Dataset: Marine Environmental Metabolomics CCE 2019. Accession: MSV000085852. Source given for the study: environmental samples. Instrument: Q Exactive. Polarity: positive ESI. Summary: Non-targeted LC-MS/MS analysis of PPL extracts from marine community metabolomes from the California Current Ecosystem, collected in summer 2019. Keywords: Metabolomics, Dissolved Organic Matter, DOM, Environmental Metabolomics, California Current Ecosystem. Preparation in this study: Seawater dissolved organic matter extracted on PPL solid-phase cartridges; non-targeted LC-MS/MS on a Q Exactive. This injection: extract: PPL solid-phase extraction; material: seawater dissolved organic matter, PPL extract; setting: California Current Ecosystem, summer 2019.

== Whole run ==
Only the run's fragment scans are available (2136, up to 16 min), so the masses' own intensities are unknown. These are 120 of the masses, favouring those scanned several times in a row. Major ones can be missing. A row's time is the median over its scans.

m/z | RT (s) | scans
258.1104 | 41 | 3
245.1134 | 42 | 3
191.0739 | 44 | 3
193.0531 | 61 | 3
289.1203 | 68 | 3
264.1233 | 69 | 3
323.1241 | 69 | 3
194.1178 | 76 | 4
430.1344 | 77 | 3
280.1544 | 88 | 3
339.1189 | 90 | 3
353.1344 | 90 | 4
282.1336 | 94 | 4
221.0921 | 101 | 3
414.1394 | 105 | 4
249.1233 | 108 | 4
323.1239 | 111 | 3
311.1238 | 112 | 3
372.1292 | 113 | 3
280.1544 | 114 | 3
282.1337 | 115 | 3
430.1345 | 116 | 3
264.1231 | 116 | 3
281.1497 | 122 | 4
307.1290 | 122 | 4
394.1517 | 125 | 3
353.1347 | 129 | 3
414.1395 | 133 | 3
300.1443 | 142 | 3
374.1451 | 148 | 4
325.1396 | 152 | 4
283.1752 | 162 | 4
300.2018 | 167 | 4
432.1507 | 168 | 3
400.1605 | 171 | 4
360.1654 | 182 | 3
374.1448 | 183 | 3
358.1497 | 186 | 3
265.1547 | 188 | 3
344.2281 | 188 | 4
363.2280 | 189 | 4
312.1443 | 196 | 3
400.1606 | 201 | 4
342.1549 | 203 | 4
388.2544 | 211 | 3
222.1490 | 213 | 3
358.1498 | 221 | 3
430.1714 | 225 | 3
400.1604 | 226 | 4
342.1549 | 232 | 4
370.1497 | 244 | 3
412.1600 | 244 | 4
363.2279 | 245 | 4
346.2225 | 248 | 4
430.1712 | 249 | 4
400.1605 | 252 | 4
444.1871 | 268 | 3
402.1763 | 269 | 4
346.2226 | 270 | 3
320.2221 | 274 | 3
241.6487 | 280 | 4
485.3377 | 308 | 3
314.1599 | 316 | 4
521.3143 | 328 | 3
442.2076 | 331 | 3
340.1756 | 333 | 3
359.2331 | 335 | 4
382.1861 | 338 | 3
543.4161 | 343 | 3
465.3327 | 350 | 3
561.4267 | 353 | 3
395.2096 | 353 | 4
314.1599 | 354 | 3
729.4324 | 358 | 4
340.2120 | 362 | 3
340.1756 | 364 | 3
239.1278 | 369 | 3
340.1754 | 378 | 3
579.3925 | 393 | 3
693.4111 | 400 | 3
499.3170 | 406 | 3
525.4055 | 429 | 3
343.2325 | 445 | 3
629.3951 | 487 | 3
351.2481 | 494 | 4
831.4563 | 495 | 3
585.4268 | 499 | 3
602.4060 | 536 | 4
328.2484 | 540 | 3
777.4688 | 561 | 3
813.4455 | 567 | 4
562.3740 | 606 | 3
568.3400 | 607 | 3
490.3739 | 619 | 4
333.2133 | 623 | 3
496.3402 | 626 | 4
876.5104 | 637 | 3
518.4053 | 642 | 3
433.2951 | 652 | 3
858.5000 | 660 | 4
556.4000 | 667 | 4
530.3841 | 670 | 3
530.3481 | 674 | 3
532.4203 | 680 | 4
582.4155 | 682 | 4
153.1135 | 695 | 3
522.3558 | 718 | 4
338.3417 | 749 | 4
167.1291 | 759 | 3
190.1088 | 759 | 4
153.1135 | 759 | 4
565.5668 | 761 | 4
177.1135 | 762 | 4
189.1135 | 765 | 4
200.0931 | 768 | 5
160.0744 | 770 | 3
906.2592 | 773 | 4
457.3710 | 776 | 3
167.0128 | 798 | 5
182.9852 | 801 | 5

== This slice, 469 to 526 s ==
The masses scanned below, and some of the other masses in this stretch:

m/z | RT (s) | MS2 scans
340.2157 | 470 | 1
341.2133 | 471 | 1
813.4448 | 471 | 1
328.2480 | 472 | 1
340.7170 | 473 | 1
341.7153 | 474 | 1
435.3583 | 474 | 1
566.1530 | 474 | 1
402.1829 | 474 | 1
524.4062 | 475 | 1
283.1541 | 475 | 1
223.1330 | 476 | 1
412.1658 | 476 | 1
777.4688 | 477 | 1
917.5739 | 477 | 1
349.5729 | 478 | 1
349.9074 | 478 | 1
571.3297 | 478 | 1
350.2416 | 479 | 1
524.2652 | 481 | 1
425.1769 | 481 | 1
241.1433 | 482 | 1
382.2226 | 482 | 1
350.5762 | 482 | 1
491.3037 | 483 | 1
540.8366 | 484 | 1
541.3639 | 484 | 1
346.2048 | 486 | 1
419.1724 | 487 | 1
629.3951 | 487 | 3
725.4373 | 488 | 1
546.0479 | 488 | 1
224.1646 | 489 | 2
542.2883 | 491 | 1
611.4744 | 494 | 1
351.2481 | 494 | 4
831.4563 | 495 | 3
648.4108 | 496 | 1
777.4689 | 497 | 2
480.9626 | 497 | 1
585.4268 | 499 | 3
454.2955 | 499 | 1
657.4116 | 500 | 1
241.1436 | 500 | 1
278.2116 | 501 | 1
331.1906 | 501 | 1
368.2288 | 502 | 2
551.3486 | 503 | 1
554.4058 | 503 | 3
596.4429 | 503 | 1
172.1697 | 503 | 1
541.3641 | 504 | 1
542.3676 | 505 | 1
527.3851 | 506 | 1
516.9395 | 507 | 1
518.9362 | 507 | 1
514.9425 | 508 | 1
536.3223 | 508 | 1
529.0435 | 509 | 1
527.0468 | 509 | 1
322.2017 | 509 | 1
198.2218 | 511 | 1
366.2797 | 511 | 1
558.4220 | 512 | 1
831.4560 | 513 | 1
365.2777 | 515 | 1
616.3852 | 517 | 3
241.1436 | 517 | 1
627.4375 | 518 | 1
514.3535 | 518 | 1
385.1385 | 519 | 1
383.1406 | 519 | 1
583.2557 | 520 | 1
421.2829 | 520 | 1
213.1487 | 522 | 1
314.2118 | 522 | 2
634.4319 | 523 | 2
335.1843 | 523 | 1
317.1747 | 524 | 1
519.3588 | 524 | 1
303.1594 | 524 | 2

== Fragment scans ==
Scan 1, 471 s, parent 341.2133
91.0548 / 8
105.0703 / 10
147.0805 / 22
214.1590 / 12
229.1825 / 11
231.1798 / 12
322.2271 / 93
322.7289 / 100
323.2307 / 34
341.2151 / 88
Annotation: Fragments with one fitting formula: 105.0703 C8H9+, 91.0548 C7H7+. No confident formula. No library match.

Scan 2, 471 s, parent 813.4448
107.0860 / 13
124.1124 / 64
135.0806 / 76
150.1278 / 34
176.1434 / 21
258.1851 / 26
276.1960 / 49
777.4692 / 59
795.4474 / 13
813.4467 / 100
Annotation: Precursor loses HCl to 777.4692. Fragments with one fitting formula: 150.1278 C10H16N+, 135.0806 C9H11O+, 124.1124 C8H14N+, 107.0860 C8H11+. No confident formula. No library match.

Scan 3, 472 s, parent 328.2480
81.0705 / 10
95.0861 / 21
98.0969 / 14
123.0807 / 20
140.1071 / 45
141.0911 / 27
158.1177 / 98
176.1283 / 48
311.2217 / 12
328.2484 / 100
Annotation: C18H33NO4, [M+H]+: CC(C)CC1NC(=O)CCCCCCCC(C)OC(=O)CC1O or an isomer (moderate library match).
Fragment ions:
m/z 123.0807 C8H11O+
m/z 140.1071 C8H14NO+ (loss of C10H20O3)
m/z 158.1177 C8H16NO2+ (loss of C10H18O2)
m/z 176.1283 C8H18NO3+ (loss of C10H16O)
m/z 328.2484 precursor

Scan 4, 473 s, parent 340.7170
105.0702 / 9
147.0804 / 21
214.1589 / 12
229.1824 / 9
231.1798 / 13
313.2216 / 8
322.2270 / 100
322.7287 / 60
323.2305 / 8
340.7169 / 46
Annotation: Fragments with one fitting formula: 105.0702 C8H9+. No confident formula. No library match.

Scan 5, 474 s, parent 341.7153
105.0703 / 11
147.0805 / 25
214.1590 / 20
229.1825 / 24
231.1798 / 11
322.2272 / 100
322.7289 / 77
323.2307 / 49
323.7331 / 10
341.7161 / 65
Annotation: Fragments with one fitting formula: 105.0703 C8H9+. No confident formula. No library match.

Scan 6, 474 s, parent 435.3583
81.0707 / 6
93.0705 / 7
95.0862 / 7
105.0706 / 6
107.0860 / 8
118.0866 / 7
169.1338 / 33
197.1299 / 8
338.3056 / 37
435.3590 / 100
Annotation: Best ion formula, uncertain: C26H47N2O3+. Estimated probability 0.58.
Fragment ions:
m/z 81.0707 C6H9+
m/z 93.0705 C7H9+
m/z 95.0862 C7H11+
m/z 105.0706 C8H9+
m/z 107.0860 C8H11+
m/z 118.0866 C5H12NO2+
m/z 169.1338 C9H17N2O+
m/z 197.1299 C10H17N2O2+
m/z 338.3056 C21H40NO2+ (loss of C5H7NO)
m/z 435.3590 precursor

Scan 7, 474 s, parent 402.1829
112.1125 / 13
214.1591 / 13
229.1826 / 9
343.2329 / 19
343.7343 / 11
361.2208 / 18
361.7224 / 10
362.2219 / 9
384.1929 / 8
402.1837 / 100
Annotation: Fragments with one fitting formula: 112.1125 C7H14N+. No confident formula. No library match.

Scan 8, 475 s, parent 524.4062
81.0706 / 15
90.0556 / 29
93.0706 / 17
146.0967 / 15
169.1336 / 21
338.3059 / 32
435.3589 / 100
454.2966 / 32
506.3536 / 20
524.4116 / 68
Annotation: Fragments with one fitting formula: 146.0967 C10H12N+, 93.0706 C7H9+, 90.0556 C3H8NO2+, 81.0706 C6H9+. No confident formula. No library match.

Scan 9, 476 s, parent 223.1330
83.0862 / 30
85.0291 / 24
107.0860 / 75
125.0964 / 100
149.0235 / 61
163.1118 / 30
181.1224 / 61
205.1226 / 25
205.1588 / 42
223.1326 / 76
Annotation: The ion is C13H19O3+. Estimated probability 1.00.
Fragment ions:
m/z 83.0862 C6H11+ (loss of C7H8O3)
m/z 85.0291 C4H5O2+ (loss of C9H14O)
m/z 107.0860 C8H11+ (loss of C5H8O3)
m/z 125.0964 C8H13O+ (loss of C5H6O2)
m/z 163.1118 C11H15O+ (loss of C2H4O2)
m/z 181.1224 C11H17O2+ (loss of C2H2O)
m/z 205.1226 C13H17O2+ (loss of H2O)
m/z 223.1326 precursor

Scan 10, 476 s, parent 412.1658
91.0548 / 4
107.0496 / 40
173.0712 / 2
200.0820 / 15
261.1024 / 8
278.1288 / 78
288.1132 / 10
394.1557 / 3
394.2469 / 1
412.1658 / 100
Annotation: Level 2: Coelenteramide | C25H21N3O3 | [M+H]+ | OC(Cc1ccc(O)cc1)=Nc1ncc(-c2ccc(O)cc2)nc1Cc1ccccc1. Compound class: Benzene and substituted derivatives.
Fragment ions:
m/z 91.0548 C7H7+ benzyl/tropylium
m/z 107.0496 C7H7O+ hydroxybenzyl
m/z 200.0820 C11H10N3O+
m/z 261.1024 C17H13N2O+ (piece *c1ncc(-c2ccc(O)cc2)nc1Cc1ccccc1)
m/z 278.1288 C17H16N3O+ (loss of C8H6O2)
m/z 288.1132 C18H14N3O+ (loss of C7H8O2)
m/z 394.1557 C25H20N3O2+ (loss of H2O)
m/z 412.1658 precursor

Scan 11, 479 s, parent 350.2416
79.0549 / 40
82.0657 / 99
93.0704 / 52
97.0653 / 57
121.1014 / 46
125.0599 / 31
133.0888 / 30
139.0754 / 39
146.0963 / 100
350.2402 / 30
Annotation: Fragments with one fitting formula: 125.0599 C7H9O2+, 121.1014 C9H13+, 97.0653 C6H9O+, 93.0704 C7H9+, 82.0657 C5H8N+, 79.0549 C6H7+. No confident formula. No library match.

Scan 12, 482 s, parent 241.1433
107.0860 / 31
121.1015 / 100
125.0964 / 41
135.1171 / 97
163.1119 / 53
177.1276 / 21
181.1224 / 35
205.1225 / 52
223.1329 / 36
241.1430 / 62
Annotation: C13H21O4+; most likely C13H20O4 as [M+H]+. No structure assigned. Estimated probability 0.96.
Fragment ions:
m/z 107.0860 C8H11+ (loss of C5H10O4)
m/z 121.1015 C9H13+ (loss of C4H8O4)
m/z 125.0964 C8H13O+ (loss of C5H8O3)
m/z 135.1171 C10H15+ (loss of C3H6O4)
m/z 163.1119 C11H15O+ (loss of C2H6O3)
m/z 177.1276 C12H17O+ (loss of CH2O2 + H2O)
m/z 181.1224 C11H17O2+ (loss of C2H4O2)
m/z 205.1225 C13H17O2+ (loss of 2 H2O)
m/z 223.1329 C13H19O3+ (loss of H2O)
m/z 241.1430 precursor

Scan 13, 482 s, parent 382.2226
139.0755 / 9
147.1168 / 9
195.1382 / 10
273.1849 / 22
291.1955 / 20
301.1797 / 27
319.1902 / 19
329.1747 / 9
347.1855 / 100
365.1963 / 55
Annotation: C20H32NO6+; most likely C20H28O6 as [M+NH4]+. No structure assigned. Estimated probability 0.99.
Fragment ions:
m/z 139.0755 C8H11O2+
m/z 147.1168 C11H15+
m/z 195.1382 C12H19O2+ (loss of C8H13NO4)
m/z 273.1849 C18H25O2+ (loss of C2H7NO4)
m/z 347.1855 C20H27O5+ (loss of H2O + NH3)
m/z 365.1963 C20H29O6+ (loss of NH3)

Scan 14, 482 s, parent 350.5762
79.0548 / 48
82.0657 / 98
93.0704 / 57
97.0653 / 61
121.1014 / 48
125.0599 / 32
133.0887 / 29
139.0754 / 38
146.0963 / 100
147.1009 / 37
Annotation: Fragments with one fitting formula: 125.0599 C7H9O2+, 121.1014 C9H13+, 97.0653 C6H9O+, 93.0704 C7H9+, 82.0657 C5H8N+, 79.0548 C6H7+. No confident formula. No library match.

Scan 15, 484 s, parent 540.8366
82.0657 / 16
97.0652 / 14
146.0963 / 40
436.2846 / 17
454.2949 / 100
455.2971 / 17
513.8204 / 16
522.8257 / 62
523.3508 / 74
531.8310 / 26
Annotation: Fragments with one fitting formula: 97.0652 C6H9O+, 82.0657 C5H8N+. No confident formula. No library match.

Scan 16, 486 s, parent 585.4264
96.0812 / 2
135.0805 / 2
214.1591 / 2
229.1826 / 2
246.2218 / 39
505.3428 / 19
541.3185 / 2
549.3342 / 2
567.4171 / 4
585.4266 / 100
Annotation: The ion is C35H57N2O5+. Estimated probability 0.96.
Fragment ions:
m/z 96.0812 C6H10N+
m/z 135.0805 C9H11O+
m/z 214.1591 C15H20N+
m/z 246.2218 C17H28N+
m/z 505.3428 C32H45N2O3+
m/z 567.4171 C35H55N2O4+ (loss of H2O)
m/z 585.4266 precursor

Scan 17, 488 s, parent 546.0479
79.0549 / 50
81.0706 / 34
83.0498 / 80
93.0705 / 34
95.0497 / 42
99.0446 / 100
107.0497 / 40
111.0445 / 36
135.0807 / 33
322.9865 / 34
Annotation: Fragments with one fitting formula: 135.0807 C9H11O+, 111.0445 C6H7O2+, 107.0497 C7H7O+, 99.0446 C5H7O2+, 95.0497 C6H7O+, 93.0705 C7H9+, 83.0498 C5H7O+, 81.0706 C6H9+, 79.0549 C6H7+. No confident formula. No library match.

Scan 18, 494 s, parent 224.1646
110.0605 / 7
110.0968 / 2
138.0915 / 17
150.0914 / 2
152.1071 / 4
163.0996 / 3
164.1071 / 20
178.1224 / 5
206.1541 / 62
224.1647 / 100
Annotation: The ion is C13H22NO2+. Estimated probability 1.00.
Fragment ions:
m/z 110.0605 C6H8NO+ (loss of C7H14O)
m/z 138.0915 C8H12NO+ (loss of C5H10O)
m/z 152.1071 C9H14NO+ (loss of C4H8O)
m/z 164.1071 C10H14NO+ (loss of C3H8O)
m/z 178.1224 C11H16NO+ (loss of C2H6O)
m/z 206.1541 C13H20NO+ (loss of H2O)
m/z 224.1647 precursor

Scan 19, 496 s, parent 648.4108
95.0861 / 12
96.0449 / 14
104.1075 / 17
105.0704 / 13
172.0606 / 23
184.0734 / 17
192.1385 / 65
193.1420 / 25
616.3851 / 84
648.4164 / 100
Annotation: Candidate ion formulas, none certain: C36H58NO9+ 0.66. Assuming C36H58NO9+: assigned ions: 616.3851 C35H54NO8+, 192.1385 C12H18NO+, 172.0606 C7H10NO4+, 105.0704 C8H9+, 95.0861 C7H11+. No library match.

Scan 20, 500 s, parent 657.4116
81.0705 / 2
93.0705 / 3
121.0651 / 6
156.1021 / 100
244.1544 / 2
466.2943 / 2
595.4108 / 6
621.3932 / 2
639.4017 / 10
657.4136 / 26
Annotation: Best ion formula, uncertain: C37H57N2O8+. Estimated probability 0.54.
Fragment ions:
m/z 121.0651 C8H9O+
m/z 156.1021 C8H14NO2+
m/z 639.4017 C37H55N2O7+ (loss of H2O)
m/z 657.4136 precursor

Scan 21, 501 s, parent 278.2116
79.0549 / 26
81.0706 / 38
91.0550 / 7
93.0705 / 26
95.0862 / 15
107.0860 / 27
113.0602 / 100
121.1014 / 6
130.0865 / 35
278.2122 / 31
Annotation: The ion is C17H28NO2+. Estimated probability 0.99.
Fragment ions:
m/z 79.0549 C6H7+ (loss of C11H21NO2)
m/z 81.0706 C6H9+ (loss of C11H19NO2)
m/z 91.0550 C7H7+ (loss of C10H21NO2)
m/z 93.0705 C7H9+ (loss of C10H19NO2)
m/z 95.0862 C7H11+ (loss of C10H17NO2)
m/z 107.0860 C8H11+ (loss of C9H17NO2)
m/z 113.0602 C6H9O2+ (loss of C11H19N)
m/z 121.1014 C9H13+ (loss of C8H15NO2)
m/z 130.0865 C6H12NO2+ (loss of C11H16)
m/z 278.2122 precursor

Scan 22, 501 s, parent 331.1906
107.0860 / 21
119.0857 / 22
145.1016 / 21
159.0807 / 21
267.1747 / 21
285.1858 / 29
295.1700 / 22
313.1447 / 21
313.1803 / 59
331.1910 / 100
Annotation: The ion is C20H27O4+. Estimated probability 1.00.
Fragment ions:
m/z 107.0860 C8H11+
m/z 119.0857 C9H11+
m/z 159.0807 C11H11O+ (loss of C9H16O3)
m/z 267.1747 C19H23O+ (loss of CH2O2 + H2O)
m/z 285.1858 C19H25O2+ (loss of CH2O2)
m/z 295.1700 C20H23O2+ (loss of 2 H2O)
m/z 313.1803 C20H25O3+ (loss of H2O)
m/z 331.1910 precursor

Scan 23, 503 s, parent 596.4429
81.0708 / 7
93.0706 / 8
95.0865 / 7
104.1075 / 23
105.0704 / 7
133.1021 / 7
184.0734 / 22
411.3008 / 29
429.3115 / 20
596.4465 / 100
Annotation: Fragments with one fitting formula: 105.0704 C8H9+, 104.1075 C5H14NO+, 93.0706 C7H9+. Commonly read as 104.1075 (choline), though other structures fit. Candidate ion formulas, none certain: C36H58N3O4+ 0.15. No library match.

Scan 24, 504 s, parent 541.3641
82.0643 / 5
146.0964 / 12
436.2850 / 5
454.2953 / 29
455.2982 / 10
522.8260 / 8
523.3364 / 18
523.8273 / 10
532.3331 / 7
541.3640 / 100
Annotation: Fragments with one fitting formula: 146.0964 C10H12N+. No confident formula. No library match.

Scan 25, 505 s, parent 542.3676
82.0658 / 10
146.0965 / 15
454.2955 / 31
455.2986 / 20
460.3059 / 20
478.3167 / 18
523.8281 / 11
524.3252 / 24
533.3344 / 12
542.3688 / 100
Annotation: Fragments with one fitting formula: 146.0965 C10H12N+, 82.0658 C5H8N+. No confident formula. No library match.

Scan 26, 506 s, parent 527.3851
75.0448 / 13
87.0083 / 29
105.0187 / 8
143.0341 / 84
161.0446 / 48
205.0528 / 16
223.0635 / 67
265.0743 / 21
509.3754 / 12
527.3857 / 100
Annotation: Precursor loses H2O to 509.3754. Fragments with one fitting formula: 105.0187 C3H5O4+, 87.0083 C3H3O3+, 75.0448 C3H7O2+. No confident formula. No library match.

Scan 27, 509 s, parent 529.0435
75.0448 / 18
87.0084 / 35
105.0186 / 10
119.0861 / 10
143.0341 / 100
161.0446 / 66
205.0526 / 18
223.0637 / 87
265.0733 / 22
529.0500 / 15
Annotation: Fragments with one fitting formula: 119.0861 C9H11+, 105.0186 C3H5O4+, 87.0084 C3H3O3+, 75.0448 C3H7O2+. No confident formula. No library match.

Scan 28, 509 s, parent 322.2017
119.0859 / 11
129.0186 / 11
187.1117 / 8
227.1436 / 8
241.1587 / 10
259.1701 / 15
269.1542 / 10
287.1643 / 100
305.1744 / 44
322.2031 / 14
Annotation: C18H28NO4+; most likely C18H24O4 as [M+NH4]+. No structure assigned. Estimated probability 0.95.
Ranked candidates for C18H24O4 [M+NH4]+:
CC1=CC(=O)C(C)(CCC(=O)O)C2C3CC4CC12CC4(C)O3, p=0.14
CC(C=CC1(O)C(C)=C(C2CC2)C(=O)CC1(C)C)=CC(=O)O, p=0.13
C=CCC1=C(C)C(O)(C=CC(C)=CC(=O)O)C(C)(C)CC1=O, p=0.06
CC12CCC34CC3(CC(=O)O)C(=O)CCC4C1(C)CCC2=O, p=0.06
not listed, p=0.61
Fragment ions:
m/z 119.0859 C9H11+
m/z 129.0186 C5H5O4+ (loss of C13H23N)
m/z 187.1117 C13H15O+ (loss of C5H13NO3)
m/z 227.1436 C16H19O+
m/z 241.1587 C17H21O+
m/z 259.1701 C17H23O2+ (loss of CH5NO2)
m/z 269.1542 C18H21O2+ (loss of 2 H2O + NH3)
m/z 287.1643 C18H23O3+ (loss of H2O + NH3)
m/z 322.2031 precursor

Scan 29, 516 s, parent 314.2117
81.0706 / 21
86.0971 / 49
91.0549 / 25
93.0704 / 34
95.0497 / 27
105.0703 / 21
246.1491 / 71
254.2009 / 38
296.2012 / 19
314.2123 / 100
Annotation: Best ion formula, uncertain: C20H28NO2+. Estimated probability 0.84.
Fragment ions:
m/z 81.0706 C6H9+
m/z 86.0971 C5H12N+
m/z 91.0549 C7H7+
m/z 93.0704 C7H9+
m/z 95.0497 C6H7O+
m/z 105.0703 C8H9+
m/z 246.1491 C15H20NO2+ (loss of C5H8)
m/z 296.2012 C20H26NO+ (loss of H2O)
m/z 314.2123 precursor

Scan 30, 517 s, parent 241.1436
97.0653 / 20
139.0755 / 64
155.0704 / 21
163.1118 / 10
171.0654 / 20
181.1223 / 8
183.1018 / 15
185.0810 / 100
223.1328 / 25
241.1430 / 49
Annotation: C13H21O4+; most likely C13H20O4 as [M+H]+. No structure assigned. Estimated probability 0.90.
Fragment ions:
m/z 97.0653 C6H9O+ (loss of C7H12O3)
m/z 139.0755 C8H11O2+ (loss of C5H10O2)
m/z 155.0704 C8H11O3+ (loss of C5H10O)
m/z 163.1118 C11H15O+ (loss of C2H6O3)
m/z 171.0654 C8H11O4+ (loss of C5H10)
m/z 181.1223 C11H17O2+ (loss of C2H4O2)
m/z 183.1018 C10H15O3+ (loss of C3H6O)
m/z 185.0810 C9H13O4+ (loss of C4H8)
m/z 223.1328 C13H19O3+ (loss of H2O)
m/z 241.1430 precursor

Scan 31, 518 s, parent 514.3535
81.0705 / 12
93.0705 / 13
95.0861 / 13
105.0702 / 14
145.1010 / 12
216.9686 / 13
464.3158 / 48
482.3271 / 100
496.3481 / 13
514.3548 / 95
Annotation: Best ion formula, uncertain: C31H48NO5+. Estimated probability 0.84.
Fragment ions:
m/z 81.0705 C6H9+
m/z 93.0705 C7H9+
m/z 95.0861 C7H11+
m/z 105.0702 C8H9+
m/z 482.3271 C30H44NO4+ (loss of CH4O)
m/z 514.3548 precursor

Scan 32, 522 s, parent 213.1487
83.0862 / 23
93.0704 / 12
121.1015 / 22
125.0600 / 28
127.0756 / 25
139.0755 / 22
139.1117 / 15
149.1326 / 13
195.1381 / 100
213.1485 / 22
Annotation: C12H21O3+; most likely C12H20O3 as [M+H]+. No structure assigned. Estimated probability 0.96.
Fragment ions:
m/z 83.0862 C6H11+ (loss of C6H10O3)
m/z 93.0704 C7H9+ (loss of C5H12O3)
m/z 121.1015 C9H13+ (loss of C3H8O3)
m/z 125.0600 C7H9O2+ (loss of C5H12O)
m/z 127.0756 C7H11O2+ (loss of C5H10O)
m/z 139.0755 C8H11O2+ (loss of C4H10O)
m/z 139.1117 C9H15O+ (loss of C3H6O2)
m/z 149.1326 C11H17+ (loss of CH2O2 + H2O)
m/z 195.1381 C12H19O2+ (loss of H2O)
m/z 213.1485 precursor

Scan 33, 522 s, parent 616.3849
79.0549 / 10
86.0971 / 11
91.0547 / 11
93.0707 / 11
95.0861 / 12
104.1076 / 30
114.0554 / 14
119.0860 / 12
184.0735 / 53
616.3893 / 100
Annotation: Candidate ion formulas, none certain: C35H54NO8+ 0.72. Assuming C35H54NO8+: fragment formulas: 119.0860 C9H11+, 114.0554 C5H8NO2+, 104.1076 C5H14NO+, 95.0861 C7H11+, 93.0707 C7H9+, 91.0547 C7H7+, 86.0971 C5H12N+, 79.0549 C6H7+. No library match.

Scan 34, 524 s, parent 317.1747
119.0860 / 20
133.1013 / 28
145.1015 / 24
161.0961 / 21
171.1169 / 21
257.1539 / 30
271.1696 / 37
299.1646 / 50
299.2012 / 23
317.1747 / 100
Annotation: The ion is C19H25O4+. Estimated probability 1.00.
Fragment ions:
m/z 119.0860 C9H11+ (loss of C10H14O4)
m/z 161.0961 C11H13O+ (loss of C8H12O3)
m/z 171.1169 C13H15+ (loss of C6H10O4)
m/z 257.1539 C17H21O2+ (loss of C2H4O2)
m/z 271.1696 C18H23O2+ (loss of CH2O2)
m/z 299.1646 C19H23O3+ (loss of H2O)
m/z 317.1747 precursor

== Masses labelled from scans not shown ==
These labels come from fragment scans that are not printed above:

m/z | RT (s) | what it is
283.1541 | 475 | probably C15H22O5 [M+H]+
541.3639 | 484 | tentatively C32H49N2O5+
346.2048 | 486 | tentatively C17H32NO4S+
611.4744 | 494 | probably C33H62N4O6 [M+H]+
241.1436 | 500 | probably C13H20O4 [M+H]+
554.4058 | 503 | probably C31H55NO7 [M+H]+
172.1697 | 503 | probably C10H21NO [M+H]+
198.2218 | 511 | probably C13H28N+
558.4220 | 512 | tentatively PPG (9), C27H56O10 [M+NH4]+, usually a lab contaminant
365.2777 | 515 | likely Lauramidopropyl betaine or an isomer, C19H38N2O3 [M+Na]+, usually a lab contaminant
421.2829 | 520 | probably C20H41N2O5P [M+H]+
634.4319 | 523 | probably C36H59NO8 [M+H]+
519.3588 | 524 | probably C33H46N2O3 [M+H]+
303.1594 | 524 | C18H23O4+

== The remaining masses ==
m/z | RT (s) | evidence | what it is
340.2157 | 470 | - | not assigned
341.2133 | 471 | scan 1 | not assigned
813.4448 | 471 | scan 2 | not assigned
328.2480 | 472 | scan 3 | tentatively CC(C)CC1NC(=O)CCCCCCCC(C)OC(=O)CC1O or an isomer, C18H33NO4 [M+H]+
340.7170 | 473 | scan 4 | not assigned
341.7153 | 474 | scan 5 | not assigned
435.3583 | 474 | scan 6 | tentatively C26H47N2O3+
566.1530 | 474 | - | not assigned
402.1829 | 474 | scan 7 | not assigned
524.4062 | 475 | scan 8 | not assigned
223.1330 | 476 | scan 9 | C13H19O3+
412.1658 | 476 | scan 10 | putatively Coelenteramide, C25H21N3O3 [M+H]+
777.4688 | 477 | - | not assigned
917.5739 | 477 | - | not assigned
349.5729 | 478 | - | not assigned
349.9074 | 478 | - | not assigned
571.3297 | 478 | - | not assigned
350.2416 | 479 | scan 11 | not assigned
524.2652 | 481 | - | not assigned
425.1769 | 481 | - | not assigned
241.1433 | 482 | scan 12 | probably C13H20O4 [M+H]+
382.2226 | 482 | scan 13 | probably C20H28O6 [M+NH4]+
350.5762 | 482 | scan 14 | not assigned
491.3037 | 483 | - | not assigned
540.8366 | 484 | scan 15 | not assigned
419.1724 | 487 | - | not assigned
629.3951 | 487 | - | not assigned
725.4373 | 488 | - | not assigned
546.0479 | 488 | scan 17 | not assigned
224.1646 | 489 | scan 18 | C13H22NO2+
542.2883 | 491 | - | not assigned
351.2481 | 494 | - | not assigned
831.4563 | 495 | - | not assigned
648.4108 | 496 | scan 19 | not assigned
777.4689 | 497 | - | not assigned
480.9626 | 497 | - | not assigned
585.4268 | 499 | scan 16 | C35H57N2O5+
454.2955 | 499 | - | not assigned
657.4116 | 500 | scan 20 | tentatively C37H57N2O8+
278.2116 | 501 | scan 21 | C17H28NO2+
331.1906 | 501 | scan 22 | C20H27O4+
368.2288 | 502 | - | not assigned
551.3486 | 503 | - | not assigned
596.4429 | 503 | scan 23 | not assigned
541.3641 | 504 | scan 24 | not assigned
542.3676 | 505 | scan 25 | not assigned
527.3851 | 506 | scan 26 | not assigned
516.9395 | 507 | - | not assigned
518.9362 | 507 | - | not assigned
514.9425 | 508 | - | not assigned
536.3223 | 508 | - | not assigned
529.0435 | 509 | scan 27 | not assigned
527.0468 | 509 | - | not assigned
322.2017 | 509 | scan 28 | probably C18H24O4 [M+NH4]+
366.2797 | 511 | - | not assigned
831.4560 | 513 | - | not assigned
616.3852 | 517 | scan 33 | not assigned
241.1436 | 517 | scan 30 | probably C13H20O4 [M+H]+
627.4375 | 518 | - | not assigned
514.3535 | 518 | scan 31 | tentatively C31H48NO5+
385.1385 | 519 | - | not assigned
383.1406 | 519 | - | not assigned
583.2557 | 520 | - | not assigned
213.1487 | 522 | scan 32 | probably C12H20O3 [M+H]+
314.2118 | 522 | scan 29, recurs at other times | tentatively C20H28NO2+ (perhaps background, or a peak's tail)
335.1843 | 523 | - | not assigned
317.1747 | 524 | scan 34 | C19H25O4+